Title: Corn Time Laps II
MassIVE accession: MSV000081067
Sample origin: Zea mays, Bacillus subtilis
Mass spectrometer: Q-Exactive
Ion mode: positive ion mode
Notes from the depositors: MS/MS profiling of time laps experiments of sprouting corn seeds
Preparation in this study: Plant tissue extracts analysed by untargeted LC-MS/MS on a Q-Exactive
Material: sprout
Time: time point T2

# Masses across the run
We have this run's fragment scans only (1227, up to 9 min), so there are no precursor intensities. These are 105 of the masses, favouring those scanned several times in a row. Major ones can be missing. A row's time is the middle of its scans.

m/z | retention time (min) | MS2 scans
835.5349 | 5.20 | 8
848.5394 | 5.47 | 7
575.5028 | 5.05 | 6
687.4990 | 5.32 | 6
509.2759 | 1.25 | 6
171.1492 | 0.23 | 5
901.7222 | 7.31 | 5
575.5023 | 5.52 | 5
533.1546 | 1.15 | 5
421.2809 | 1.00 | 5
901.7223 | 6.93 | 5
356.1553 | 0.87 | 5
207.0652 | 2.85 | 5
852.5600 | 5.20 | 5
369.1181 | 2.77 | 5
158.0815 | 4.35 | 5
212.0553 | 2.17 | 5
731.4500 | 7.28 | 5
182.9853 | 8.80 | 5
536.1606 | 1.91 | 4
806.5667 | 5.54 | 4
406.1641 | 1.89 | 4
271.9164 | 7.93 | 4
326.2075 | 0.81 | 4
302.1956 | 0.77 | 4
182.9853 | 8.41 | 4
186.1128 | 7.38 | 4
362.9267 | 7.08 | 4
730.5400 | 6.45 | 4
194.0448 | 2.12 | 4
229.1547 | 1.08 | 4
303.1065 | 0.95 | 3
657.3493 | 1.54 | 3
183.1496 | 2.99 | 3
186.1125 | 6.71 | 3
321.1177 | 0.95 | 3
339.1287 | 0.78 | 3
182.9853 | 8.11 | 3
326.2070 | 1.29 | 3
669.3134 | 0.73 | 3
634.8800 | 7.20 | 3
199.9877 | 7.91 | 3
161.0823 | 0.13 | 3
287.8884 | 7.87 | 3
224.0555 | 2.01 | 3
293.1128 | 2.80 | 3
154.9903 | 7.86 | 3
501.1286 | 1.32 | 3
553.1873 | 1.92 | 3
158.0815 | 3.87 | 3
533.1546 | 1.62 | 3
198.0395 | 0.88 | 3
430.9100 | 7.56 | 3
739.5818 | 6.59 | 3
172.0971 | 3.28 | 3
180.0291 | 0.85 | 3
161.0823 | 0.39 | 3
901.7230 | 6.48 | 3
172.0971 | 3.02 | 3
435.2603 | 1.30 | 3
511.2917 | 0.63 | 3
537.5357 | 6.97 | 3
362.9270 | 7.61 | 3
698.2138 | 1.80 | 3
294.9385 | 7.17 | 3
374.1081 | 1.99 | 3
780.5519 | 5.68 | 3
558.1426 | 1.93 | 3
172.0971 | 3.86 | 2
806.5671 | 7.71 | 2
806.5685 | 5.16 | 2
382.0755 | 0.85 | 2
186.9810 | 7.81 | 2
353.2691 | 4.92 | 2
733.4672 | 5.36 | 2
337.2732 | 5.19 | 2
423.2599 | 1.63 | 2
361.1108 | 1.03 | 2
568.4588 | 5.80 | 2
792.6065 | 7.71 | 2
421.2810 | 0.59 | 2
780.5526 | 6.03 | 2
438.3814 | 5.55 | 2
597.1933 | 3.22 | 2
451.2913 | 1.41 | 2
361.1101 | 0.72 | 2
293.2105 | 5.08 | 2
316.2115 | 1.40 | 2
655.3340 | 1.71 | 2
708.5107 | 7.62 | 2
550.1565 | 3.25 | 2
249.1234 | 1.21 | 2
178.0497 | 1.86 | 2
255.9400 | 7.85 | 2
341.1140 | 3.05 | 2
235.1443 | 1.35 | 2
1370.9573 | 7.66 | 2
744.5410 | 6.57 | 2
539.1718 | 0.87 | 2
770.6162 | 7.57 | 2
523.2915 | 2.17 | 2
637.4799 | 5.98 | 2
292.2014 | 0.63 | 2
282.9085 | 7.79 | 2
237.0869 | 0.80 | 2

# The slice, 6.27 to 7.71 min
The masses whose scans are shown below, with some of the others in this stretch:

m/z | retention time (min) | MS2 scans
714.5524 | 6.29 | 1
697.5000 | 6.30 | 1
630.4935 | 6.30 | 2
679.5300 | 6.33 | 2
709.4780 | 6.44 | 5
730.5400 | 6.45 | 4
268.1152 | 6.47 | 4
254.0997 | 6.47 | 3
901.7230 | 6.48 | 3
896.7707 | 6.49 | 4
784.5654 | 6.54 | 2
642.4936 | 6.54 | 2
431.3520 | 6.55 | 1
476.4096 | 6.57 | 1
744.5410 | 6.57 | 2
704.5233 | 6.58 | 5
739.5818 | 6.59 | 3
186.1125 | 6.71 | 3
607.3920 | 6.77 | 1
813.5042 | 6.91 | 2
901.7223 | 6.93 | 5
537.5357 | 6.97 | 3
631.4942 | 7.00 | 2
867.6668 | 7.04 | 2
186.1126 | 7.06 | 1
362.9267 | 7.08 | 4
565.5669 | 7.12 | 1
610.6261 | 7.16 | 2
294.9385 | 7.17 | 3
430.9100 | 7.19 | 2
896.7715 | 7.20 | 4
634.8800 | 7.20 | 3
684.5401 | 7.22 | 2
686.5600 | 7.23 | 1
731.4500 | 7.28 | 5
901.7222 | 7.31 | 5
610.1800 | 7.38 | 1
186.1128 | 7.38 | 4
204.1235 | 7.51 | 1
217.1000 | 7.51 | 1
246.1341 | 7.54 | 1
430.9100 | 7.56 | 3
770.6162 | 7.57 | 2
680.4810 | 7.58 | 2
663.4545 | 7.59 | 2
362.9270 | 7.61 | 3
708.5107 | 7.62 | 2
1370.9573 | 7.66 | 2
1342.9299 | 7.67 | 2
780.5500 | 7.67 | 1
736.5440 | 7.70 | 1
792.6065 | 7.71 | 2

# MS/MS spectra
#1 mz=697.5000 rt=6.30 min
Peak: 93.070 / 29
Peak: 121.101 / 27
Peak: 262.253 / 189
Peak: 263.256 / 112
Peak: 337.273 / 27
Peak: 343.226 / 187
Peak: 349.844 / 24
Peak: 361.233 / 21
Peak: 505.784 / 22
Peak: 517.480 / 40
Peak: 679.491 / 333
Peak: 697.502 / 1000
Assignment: Neutral losses: H2O to 679.491. Small ions: 121.101 C9H13+, 93.070 C7H9+.

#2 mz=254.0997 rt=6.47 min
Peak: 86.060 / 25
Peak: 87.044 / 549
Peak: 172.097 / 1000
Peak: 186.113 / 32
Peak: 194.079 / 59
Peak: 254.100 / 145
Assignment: Tentatively 2-[acetyl(2-acetyloxyethyl)amino]ethyl acetate, CC(=O)OCCN(CCOC(C)=O)C(C)=O (C10H17NO5, [M+Na]+).
Ranked candidates for C10H17NO5 [M+Na]+: 2-[acetyl(2-acetyloxyethyl)amino]ethyl acetate, CC(=O)OCCN(CCOC(C)=O)C(C)=O: 0.65 | other: 0.35
Annotated peaks: m/z 87.044 C4H7O2+ loss of C6H10NNaO3 | m/z 172.097 C8H14NO3+ loss of C2H3NaO2 | m/z 194.079 C8H13NNaO3+ loss of C2H4O2 | m/z 254.100 C10H17NNaO5+ (precursor)

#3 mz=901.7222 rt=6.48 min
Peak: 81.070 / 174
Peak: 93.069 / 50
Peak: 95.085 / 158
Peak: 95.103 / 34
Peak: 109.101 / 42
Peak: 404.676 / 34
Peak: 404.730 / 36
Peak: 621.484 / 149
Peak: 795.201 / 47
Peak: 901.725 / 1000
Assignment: Ion formula probably C57H98NaO6+.
Annotated peaks: m/z 81.070 C6H9+ | m/z 93.069 C7H9+ | m/z 95.085 C7H11+ | m/z 109.101 C8H13+ | m/z 621.484 C39H66NaO4+ | m/z 901.725 C57H98NaO6+ (precursor)

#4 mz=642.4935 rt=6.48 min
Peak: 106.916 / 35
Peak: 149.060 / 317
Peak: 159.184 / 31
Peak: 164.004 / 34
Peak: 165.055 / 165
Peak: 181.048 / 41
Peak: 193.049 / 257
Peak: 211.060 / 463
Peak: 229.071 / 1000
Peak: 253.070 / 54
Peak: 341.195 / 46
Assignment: Ion formula probably C36H68NO8+.
Ranked candidates for C36H64O8 [M+NH4]+: CC(C)CCCCCCCCCCOC(=O)C1CC(C(=O)O)C(C(=O)O)CC1C(=O)OCCCCCCCCCCC(C)C: 0.11 | other: 0.89
Annotated peaks: m/z 149.060 C9H9O2+ | m/z 165.055 C9H9O3+ | m/z 193.049 C10H9O4+ | m/z 211.060 C10H11O5+ | m/z 229.071 C10H13O6+ | m/z 253.070 C12H13O6+ | m/z 341.195 C18H29O6+

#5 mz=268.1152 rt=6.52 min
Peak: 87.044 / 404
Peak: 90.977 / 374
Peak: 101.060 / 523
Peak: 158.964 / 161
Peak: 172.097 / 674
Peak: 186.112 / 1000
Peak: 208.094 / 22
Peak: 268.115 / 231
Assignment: C11H19NNaO5+; most likely C11H19NO5 as [M+Na]+. No structure assigned. Another ion of the same compound would help confirm this.
Annotated peaks: m/z 87.044 C4H7O2+ loss of C7H12NNaO3 | m/z 101.060 C5H9O2+ loss of C6H10NNaO3 | m/z 172.097 C8H14NO3+ loss of C3H5NaO2 | m/z 186.112 C9H16NO3+ loss of C2H3NaO2 | m/z 268.115 C11H19NNaO5+ (precursor)

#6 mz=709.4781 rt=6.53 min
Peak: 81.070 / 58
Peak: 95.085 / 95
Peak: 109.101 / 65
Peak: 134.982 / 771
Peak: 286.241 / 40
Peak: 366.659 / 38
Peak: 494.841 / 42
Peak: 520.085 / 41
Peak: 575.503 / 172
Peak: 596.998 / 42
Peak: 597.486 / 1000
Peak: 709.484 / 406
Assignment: C38H71NaO8P+; most likely C38H71O8P as [M+Na]+. No structure assigned.

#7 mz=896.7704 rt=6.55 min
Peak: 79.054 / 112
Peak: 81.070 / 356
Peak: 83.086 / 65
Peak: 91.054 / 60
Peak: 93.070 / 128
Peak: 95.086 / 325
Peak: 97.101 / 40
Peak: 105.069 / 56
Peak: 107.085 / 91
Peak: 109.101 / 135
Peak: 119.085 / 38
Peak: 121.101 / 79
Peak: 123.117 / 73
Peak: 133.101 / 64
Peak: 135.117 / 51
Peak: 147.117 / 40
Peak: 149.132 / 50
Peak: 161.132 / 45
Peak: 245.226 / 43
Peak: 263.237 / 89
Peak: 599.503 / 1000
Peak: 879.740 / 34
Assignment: Level 3: TG 54:6 | C57H98O6 | [M+NH4]+. Only the total of carbons and double bonds is known.
Annotated peaks: m/z 79.054 C6H7+ | m/z 81.070 C6H9+ | m/z 83.086 C6H11+ | m/z 91.054 C7H7+ | m/z 93.070 C7H9+ | m/z 95.086 C7H11+ | m/z 105.069 C8H9+ | m/z 107.085 C8H11+ | m/z 109.101 C8H13+ | m/z 121.101 C9H13+ | m/z 123.117 C9H15+ | m/z 133.101 C10H13+ | m/z 135.117 C10H15+ | m/z 149.132 C11H17+ | m/z 161.132 C12H17+ | m/z 245.226 C18H29+ | m/z 263.237 C18H31O+ | m/z 599.503 C39H67O4+

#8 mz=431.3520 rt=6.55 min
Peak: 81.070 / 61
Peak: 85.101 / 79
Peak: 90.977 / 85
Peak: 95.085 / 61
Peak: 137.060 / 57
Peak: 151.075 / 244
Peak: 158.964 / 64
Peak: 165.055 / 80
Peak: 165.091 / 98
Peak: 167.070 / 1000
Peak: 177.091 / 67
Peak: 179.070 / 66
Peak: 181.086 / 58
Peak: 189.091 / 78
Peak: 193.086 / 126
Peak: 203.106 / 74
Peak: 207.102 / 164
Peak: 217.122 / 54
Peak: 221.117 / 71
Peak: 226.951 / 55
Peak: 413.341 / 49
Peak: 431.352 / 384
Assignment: The ion is C28H47O3+.
Annotated peaks: m/z 81.070 C6H9+ | m/z 85.101 C6H13+ | m/z 95.085 C7H11+ | m/z 137.060 C8H9O2+ | m/z 151.075 C9H11O2+ | m/z 165.055 C9H9O3+ | m/z 165.091 C10H13O2+ | m/z 167.070 C9H11O3+ | m/z 177.091 C11H13O2+ | m/z 179.070 C10H11O3+ | m/z 181.086 C10H13O3+ | m/z 189.091 C12H13O2+ | m/z 193.086 C11H13O3+ | m/z 203.106 C13H15O2+ | m/z 207.102 C12H15O3+ | m/z 217.122 C14H17O2+ | m/z 221.117 C13H17O3+ | m/z 413.341 C28H45O2+ loss of H2O | m/z 431.352 C28H47O3+ (precursor)

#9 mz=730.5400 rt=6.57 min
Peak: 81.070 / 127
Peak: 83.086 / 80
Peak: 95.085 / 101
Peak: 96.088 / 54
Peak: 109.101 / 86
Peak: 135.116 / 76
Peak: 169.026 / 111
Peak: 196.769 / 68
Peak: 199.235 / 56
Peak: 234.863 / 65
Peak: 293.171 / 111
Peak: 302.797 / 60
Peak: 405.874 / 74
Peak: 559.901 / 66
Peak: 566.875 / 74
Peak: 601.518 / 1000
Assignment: Ion formula probably C40H77NO8P+. This scan alone may not settle the call.
Annotated peaks: m/z 81.070 C6H9+ | m/z 83.086 C6H11+ | m/z 95.085 C7H11+ | m/z 109.101 C8H13+ | m/z 135.116 C10H15+ | m/z 169.026 C4H10O5P+ | m/z 601.518 C39H69O4+

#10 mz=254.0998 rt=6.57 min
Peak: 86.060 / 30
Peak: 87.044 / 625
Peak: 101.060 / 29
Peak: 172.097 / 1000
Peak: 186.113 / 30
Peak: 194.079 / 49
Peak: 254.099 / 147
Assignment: Tentatively 2-[acetyl(2-acetyloxyethyl)amino]ethyl acetate, CC(=O)OCCN(CCOC(C)=O)C(C)=O (C10H17NO5, [M+Na]+).
Ranked candidates for C10H17NO5 [M+Na]+: 2-[acetyl(2-acetyloxyethyl)amino]ethyl acetate, CC(=O)OCCN(CCOC(C)=O)C(C)=O: 0.65 | other: 0.35
Annotated peaks: m/z 87.044 C4H7O2+ loss of C6H10NNaO3 | m/z 172.097 C8H14NO3+ loss of C2H3NaO2 | m/z 194.079 C8H13NNaO3+ loss of C2H4O2 | m/z 254.099 C10H17NNaO5+ (precursor)

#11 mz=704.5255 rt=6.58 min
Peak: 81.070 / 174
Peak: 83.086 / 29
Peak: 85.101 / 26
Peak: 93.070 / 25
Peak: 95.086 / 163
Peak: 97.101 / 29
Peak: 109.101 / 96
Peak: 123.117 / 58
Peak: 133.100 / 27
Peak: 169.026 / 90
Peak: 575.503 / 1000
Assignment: Tentatively CCCCCC=CCC=CCCCCCCCC(=O)OC(COC(=O)CCCCCCCCCCCCCCC)COP(=O)(O)OC or a related isomer (C38H71O8P, [M+NH4]+).
Annotated peaks: m/z 81.070 C6H9+ | m/z 95.086 C7H11+ | m/z 109.101 C8H13+ | m/z 123.117 C9H15+ | m/z 169.026 C4H10O5P+ | m/z 575.503 C37H67O4+

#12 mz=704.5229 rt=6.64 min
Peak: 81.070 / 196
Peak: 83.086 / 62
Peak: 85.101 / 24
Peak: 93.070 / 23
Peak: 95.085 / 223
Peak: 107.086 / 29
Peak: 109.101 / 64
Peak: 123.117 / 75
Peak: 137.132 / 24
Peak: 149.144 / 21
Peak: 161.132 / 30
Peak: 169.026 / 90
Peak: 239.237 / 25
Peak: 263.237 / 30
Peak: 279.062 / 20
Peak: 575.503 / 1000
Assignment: The ion is C38H75NO8P+.
Annotated peaks: m/z 81.070 C6H9+ | m/z 83.086 C6H11+ | m/z 95.085 C7H11+ | m/z 109.101 C8H13+ | m/z 123.117 C9H15+ | m/z 169.026 C4H10O5P+ | m/z 575.503 C37H67O4+

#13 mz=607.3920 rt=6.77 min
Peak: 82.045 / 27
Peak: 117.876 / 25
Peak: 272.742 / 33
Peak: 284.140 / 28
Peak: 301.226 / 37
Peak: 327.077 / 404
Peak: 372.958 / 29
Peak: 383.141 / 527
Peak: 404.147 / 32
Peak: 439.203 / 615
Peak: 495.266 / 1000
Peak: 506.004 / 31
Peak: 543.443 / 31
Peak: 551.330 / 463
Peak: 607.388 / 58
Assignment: C38H56O4P+; most likely C38H55O4P as [M+H]+. No structure assigned. Likely class: Organic phosphoric acids and derivatives.
Ranked candidates for C38H55O4P [M+H]+: CC(C)(C)c1ccc(OP(=O)(Oc2ccc(C(C)(C)C)cc2C(C)(C)C)Oc2ccc(C(C)(C)C)cc2C(C)(C)C)cc1 (in silico): 0.15 | (2-tert-butylphenyl) bis(2,4-ditert-butylphenyl) phosphate, CC(C)(C)c1ccc(OP(=O)(Oc2ccccc2C(C)(C)C)Oc2ccc(C(C)(C)C)cc2C(C)(C)C)c(C(C)(C)C)c1: 0.14 | other: 0.71
Annotated peaks: m/z 327.077 C18H16O4P+ | m/z 383.141 C22H24O4P+ | m/z 439.203 C26H32O4P+ loss of C12H24 | m/z 495.266 C30H40O4P+ loss of C8H16 | m/z 551.330 C34H48O4P+ loss of C4H8 | m/z 607.388 C38H56O4P+ (precursor)

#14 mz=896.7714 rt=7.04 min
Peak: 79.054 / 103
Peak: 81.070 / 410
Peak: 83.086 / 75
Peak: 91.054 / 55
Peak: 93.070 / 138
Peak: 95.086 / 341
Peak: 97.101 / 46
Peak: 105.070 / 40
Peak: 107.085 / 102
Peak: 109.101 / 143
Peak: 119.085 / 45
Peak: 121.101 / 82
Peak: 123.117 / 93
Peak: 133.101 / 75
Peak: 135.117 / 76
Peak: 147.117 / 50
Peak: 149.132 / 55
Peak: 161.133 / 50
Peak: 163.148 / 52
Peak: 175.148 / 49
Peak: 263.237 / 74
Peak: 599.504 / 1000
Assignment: Level 3: TG 54:6 | C57H98O6 | [M+NH4]+. Only the total of carbons and double bonds is known.
Annotated peaks: m/z 79.054 C6H7+ | m/z 81.070 C6H9+ | m/z 83.086 C6H11+ | m/z 91.054 C7H7+ | m/z 93.070 C7H9+ | m/z 95.086 C7H11+ | m/z 97.101 C7H13+ | m/z 107.085 C8H11+ | m/z 109.101 C8H13+ | m/z 119.085 C9H11+ | m/z 121.101 C9H13+ | m/z 123.117 C9H15+ | m/z 133.101 C10H13+ | m/z 135.117 C10H15+ | m/z 147.117 C11H15+ | m/z 149.132 C11H17+ | m/z 161.133 C12H17+ | m/z 163.148 C12H19+ | m/z 175.148 C13H19+ | m/z 263.237 C18H31O+ | m/z 599.504 C39H67O4+

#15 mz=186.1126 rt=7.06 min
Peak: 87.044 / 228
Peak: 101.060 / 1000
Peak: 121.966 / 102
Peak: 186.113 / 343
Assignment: The ion is C9H16NO3+.
Annotated peaks: m/z 87.044 C4H7O2+ loss of C5H9NO | m/z 101.060 C5H9O2+ loss of C4H7NO | m/z 186.113 C9H16NO3+ (precursor)

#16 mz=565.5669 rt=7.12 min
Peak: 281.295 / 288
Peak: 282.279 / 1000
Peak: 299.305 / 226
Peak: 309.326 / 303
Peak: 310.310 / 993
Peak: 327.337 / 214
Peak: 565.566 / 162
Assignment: The ion is C36H73N2O2+. Likely class: Fatty Acyls.
Annotated peaks: m/z 281.295 C18H37N2+ | m/z 282.279 C18H36NO+ | m/z 299.305 C18H39N2O+ | m/z 309.326 C20H41N2+ | m/z 310.310 C20H40NO+ | m/z 327.337 C20H43N2O+ | m/z 565.566 C36H73N2O2+ (precursor)

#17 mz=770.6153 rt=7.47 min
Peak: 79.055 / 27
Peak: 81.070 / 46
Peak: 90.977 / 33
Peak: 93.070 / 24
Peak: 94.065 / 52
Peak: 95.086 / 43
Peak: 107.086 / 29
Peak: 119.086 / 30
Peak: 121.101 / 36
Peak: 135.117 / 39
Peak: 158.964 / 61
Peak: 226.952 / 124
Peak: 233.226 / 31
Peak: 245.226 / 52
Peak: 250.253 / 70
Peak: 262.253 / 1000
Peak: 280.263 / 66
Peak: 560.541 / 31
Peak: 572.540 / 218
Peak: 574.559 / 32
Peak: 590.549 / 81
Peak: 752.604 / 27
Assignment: Lipid HexCer 38:2;O3 (C44H83NO9, [M+H]+); chains and positions are not fixed.
Annotated peaks: m/z 81.070 C6H9+ | m/z 94.065 C6H8N+ | m/z 95.086 C7H11+ | m/z 245.226 C18H29+ | m/z 250.253 C17H32N+ | m/z 262.253 C18H32N+ | m/z 280.263 C18H34NO+ | m/z 572.540 C38H70NO2+ loss of C6H14O7 | m/z 590.549 C38H72NO3+ loss of C6H12O6

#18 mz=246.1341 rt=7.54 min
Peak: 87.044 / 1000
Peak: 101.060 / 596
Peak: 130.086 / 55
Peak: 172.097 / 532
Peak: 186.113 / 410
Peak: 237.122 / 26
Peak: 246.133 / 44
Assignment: C11H20NO5+; most likely C11H19NO5 as [M+H]+. No structure assigned. Likely class: Carboxylic acids and derivatives.
Ranked candidates for C11H19NO5 [M+H]+: CCC(=O)OCCN(CCOC(C)=O)C(C)=O (in silico): 0.14 | CCC(=O)N(CCOC(C)=O)CCOC(C)=O (in silico): 0.05 | other: 0.81
Annotated peaks: m/z 87.044 C4H7O2+ loss of C7H13NO3 | m/z 101.060 C5H9O2+ loss of C6H11NO3 | m/z 130.086 C6H12NO2+ loss of C5H8O3 | m/z 172.097 C8H14NO3+ loss of C3H6O2 | m/z 186.113 C9H16NO3+ loss of C2H4O2 | m/z 246.133 C11H20NO5+ (precursor)

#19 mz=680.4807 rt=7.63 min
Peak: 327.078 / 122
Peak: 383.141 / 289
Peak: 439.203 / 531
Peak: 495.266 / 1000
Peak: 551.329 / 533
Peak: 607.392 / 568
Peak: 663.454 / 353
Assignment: Tris(2,4-di-tert-butylphenyl)phosphate, CC(C)(C)c1ccc(OP(=O)(Oc2ccc(C(C)(C)C)cc2C(C)(C)C)Oc2ccc(C(C)(C)C)cc2C(C)(C)C)c(C(C)(C)C)c1 or a close isomer (C42H63O4P, [M+NH4]+). Likely class: Organic phosphoric acids and derivatives.
Ranked candidates for C42H63O4P [M+NH4]+: Tris(2,4-di-tert-butylphenyl)phosphate, CC(C)(C)c1ccc(OP(=O)(Oc2ccc(C(C)(C)C)cc2C(C)(C)C)Oc2ccc(C(C)(C)C)cc2C(C)(C)C)c(C(C)(C)C)c1: 0.42 | other: 0.58
Annotated peaks: m/z 327.078 C18H16O4P+ | m/z 383.141 C22H24O4P+ | m/z 439.203 C26H32O4P+ | m/z 495.266 C30H40O4P+ loss of C12H27N | m/z 551.329 C34H48O4P+ loss of C8H19N | m/z 607.392 C38H56O4P+ loss of C4H11N | m/z 663.454 C42H64O4P+ loss of NH3

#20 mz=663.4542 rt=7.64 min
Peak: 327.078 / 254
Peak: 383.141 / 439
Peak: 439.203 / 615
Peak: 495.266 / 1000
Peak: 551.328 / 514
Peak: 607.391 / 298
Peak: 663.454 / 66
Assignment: Elutes with scan 19, and the two masses fit one molecule, C42H63O4P, as [M+NH4]+ there and [M+H]+ here. Neutral formula C42H63O4P ([M+H]+); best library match Tris(2,4-di-tert-butylphenyl)phosphate, SMILES CC(C)(C)c1ccc(OP(=O)(Oc2ccc(C(C)(C)C)cc2C(C)(C)C)Oc2ccc(C(C)(C)C)cc2C(C)(C)C)c(C(C)(C)C)c1.
Annotated peaks: m/z 383.141 C22H24O4P+ | m/z 439.203 C26H32O4P+ | m/z 495.266 C30H40O4P+ loss of C12H24 | m/z 551.328 C34H48O4P+ loss of C8H16 | m/z 607.391 C38H56O4P+ loss of C4H8 | m/z 663.454 C42H64O4P+ (precursor)

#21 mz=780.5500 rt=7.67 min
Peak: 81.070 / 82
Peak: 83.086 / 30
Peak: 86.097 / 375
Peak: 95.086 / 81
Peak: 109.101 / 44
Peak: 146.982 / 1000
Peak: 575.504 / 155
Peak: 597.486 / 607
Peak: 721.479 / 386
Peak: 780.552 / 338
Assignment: C42H80NNaO8P+; most likely C42H80NO8P as [M+Na]+. No structure assigned. Likely class: Glycerophospholipids.
Annotated peaks: m/z 81.070 C6H9+ | m/z 86.097 C5H12N+ | m/z 95.086 C7H11+ | m/z 109.101 C8H13+ | m/z 146.982 C2H5NaO4P+ | m/z 575.504 C37H67O4+ | m/z 721.479 C39H71NaO8P+ loss of C3H9N | m/z 780.552 C42H80NNaO8P+ (precursor)

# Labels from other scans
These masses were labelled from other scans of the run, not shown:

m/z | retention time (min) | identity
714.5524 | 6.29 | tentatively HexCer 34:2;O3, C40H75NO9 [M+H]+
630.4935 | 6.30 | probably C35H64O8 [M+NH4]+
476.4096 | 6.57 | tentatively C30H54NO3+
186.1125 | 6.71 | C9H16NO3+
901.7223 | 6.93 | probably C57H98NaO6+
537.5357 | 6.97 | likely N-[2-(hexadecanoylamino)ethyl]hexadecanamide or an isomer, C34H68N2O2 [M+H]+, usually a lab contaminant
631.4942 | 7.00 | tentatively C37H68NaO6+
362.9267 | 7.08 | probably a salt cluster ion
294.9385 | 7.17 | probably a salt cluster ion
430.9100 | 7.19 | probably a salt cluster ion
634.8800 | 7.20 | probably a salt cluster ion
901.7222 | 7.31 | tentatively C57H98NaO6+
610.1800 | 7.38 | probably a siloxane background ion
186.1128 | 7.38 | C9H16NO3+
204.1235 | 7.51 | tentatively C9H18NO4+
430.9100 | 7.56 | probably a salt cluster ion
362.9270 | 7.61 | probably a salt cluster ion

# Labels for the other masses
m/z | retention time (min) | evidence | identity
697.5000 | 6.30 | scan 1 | not assigned
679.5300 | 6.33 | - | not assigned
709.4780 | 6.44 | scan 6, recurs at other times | probably C38H71O8P [M+Na]+ (perhaps background, or a peak's tail)
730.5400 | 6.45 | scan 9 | tentatively C40H77NO8P+
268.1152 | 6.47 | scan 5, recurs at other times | probably C11H19NO5 [M+Na]+ (perhaps background, or a peak's tail)
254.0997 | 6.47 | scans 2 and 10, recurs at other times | tentatively 2-[acetyl(2-acetyloxyethyl)amino]ethyl acetate, C10H17NO5 [M+Na]+, usually a lab contaminant (perhaps background, or a peak's tail)
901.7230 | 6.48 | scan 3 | tentatively C57H98NaO6+
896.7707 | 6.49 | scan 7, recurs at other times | TG 54:6, C57H98O6 [M+NH4]+ (perhaps background, or a peak's tail)
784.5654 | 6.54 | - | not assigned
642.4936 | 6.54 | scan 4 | tentatively C36H68NO8+
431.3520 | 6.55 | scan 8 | C28H47O3+
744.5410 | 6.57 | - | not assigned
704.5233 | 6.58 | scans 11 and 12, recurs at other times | tentatively CCCCCC=CCC=CCCCCCCCC(=O)OC(COC(=O)CCCCCCCCCCCCCCC)COP(=O)(O)OC or an isomer, C38H71O8P [M+NH4]+ (perhaps background, or a peak's tail)
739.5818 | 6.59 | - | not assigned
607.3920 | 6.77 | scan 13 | probably C38H55O4P [M+H]+
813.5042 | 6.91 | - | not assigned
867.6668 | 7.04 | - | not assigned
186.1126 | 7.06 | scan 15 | C9H16NO3+
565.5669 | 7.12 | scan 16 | C36H73N2O2+
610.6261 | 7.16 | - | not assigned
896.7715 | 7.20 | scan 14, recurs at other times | TG 54:6, C57H98O6 [M+NH4]+ (perhaps background, or a peak's tail)
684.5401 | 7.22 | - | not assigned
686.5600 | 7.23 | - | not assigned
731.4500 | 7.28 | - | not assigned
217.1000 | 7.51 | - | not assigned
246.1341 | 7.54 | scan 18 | probably C11H19NO5 [M+H]+
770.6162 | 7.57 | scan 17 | HexCer 38:2;O3, C44H83NO9 [M+H]+
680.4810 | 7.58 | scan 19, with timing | probably [M+NH4]+ of the molecule that gives 663.4545 (putatively Tris(2,4-di-tert-butylphenyl)phosphate), usually a lab contaminant
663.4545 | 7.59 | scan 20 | putatively Tris(2,4-di-tert-butylphenyl)phosphate, C42H63O4P [M+H]+, usually a lab contaminant
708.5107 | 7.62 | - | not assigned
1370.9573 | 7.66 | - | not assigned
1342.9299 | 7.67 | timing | probably [2M+NH4]+ of the molecule that gives 663.4545 (putatively Tris(2,4-di-tert-butylphenyl)phosphate), usually a lab contaminant
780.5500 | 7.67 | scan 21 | probably C42H80NO8P [M+Na]+
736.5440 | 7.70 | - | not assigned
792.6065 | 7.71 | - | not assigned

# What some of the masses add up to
- At 7.59 min, 3 masses probably come from one molecule, putatively Tris(2,4-di-tert-butylphenyl)phosphate (C42H63O4P), usually a lab contaminant: 663.4545 [M+H]+, 680.4810 [M+NH4]+ and 1342.9299 [2M+NH4]+.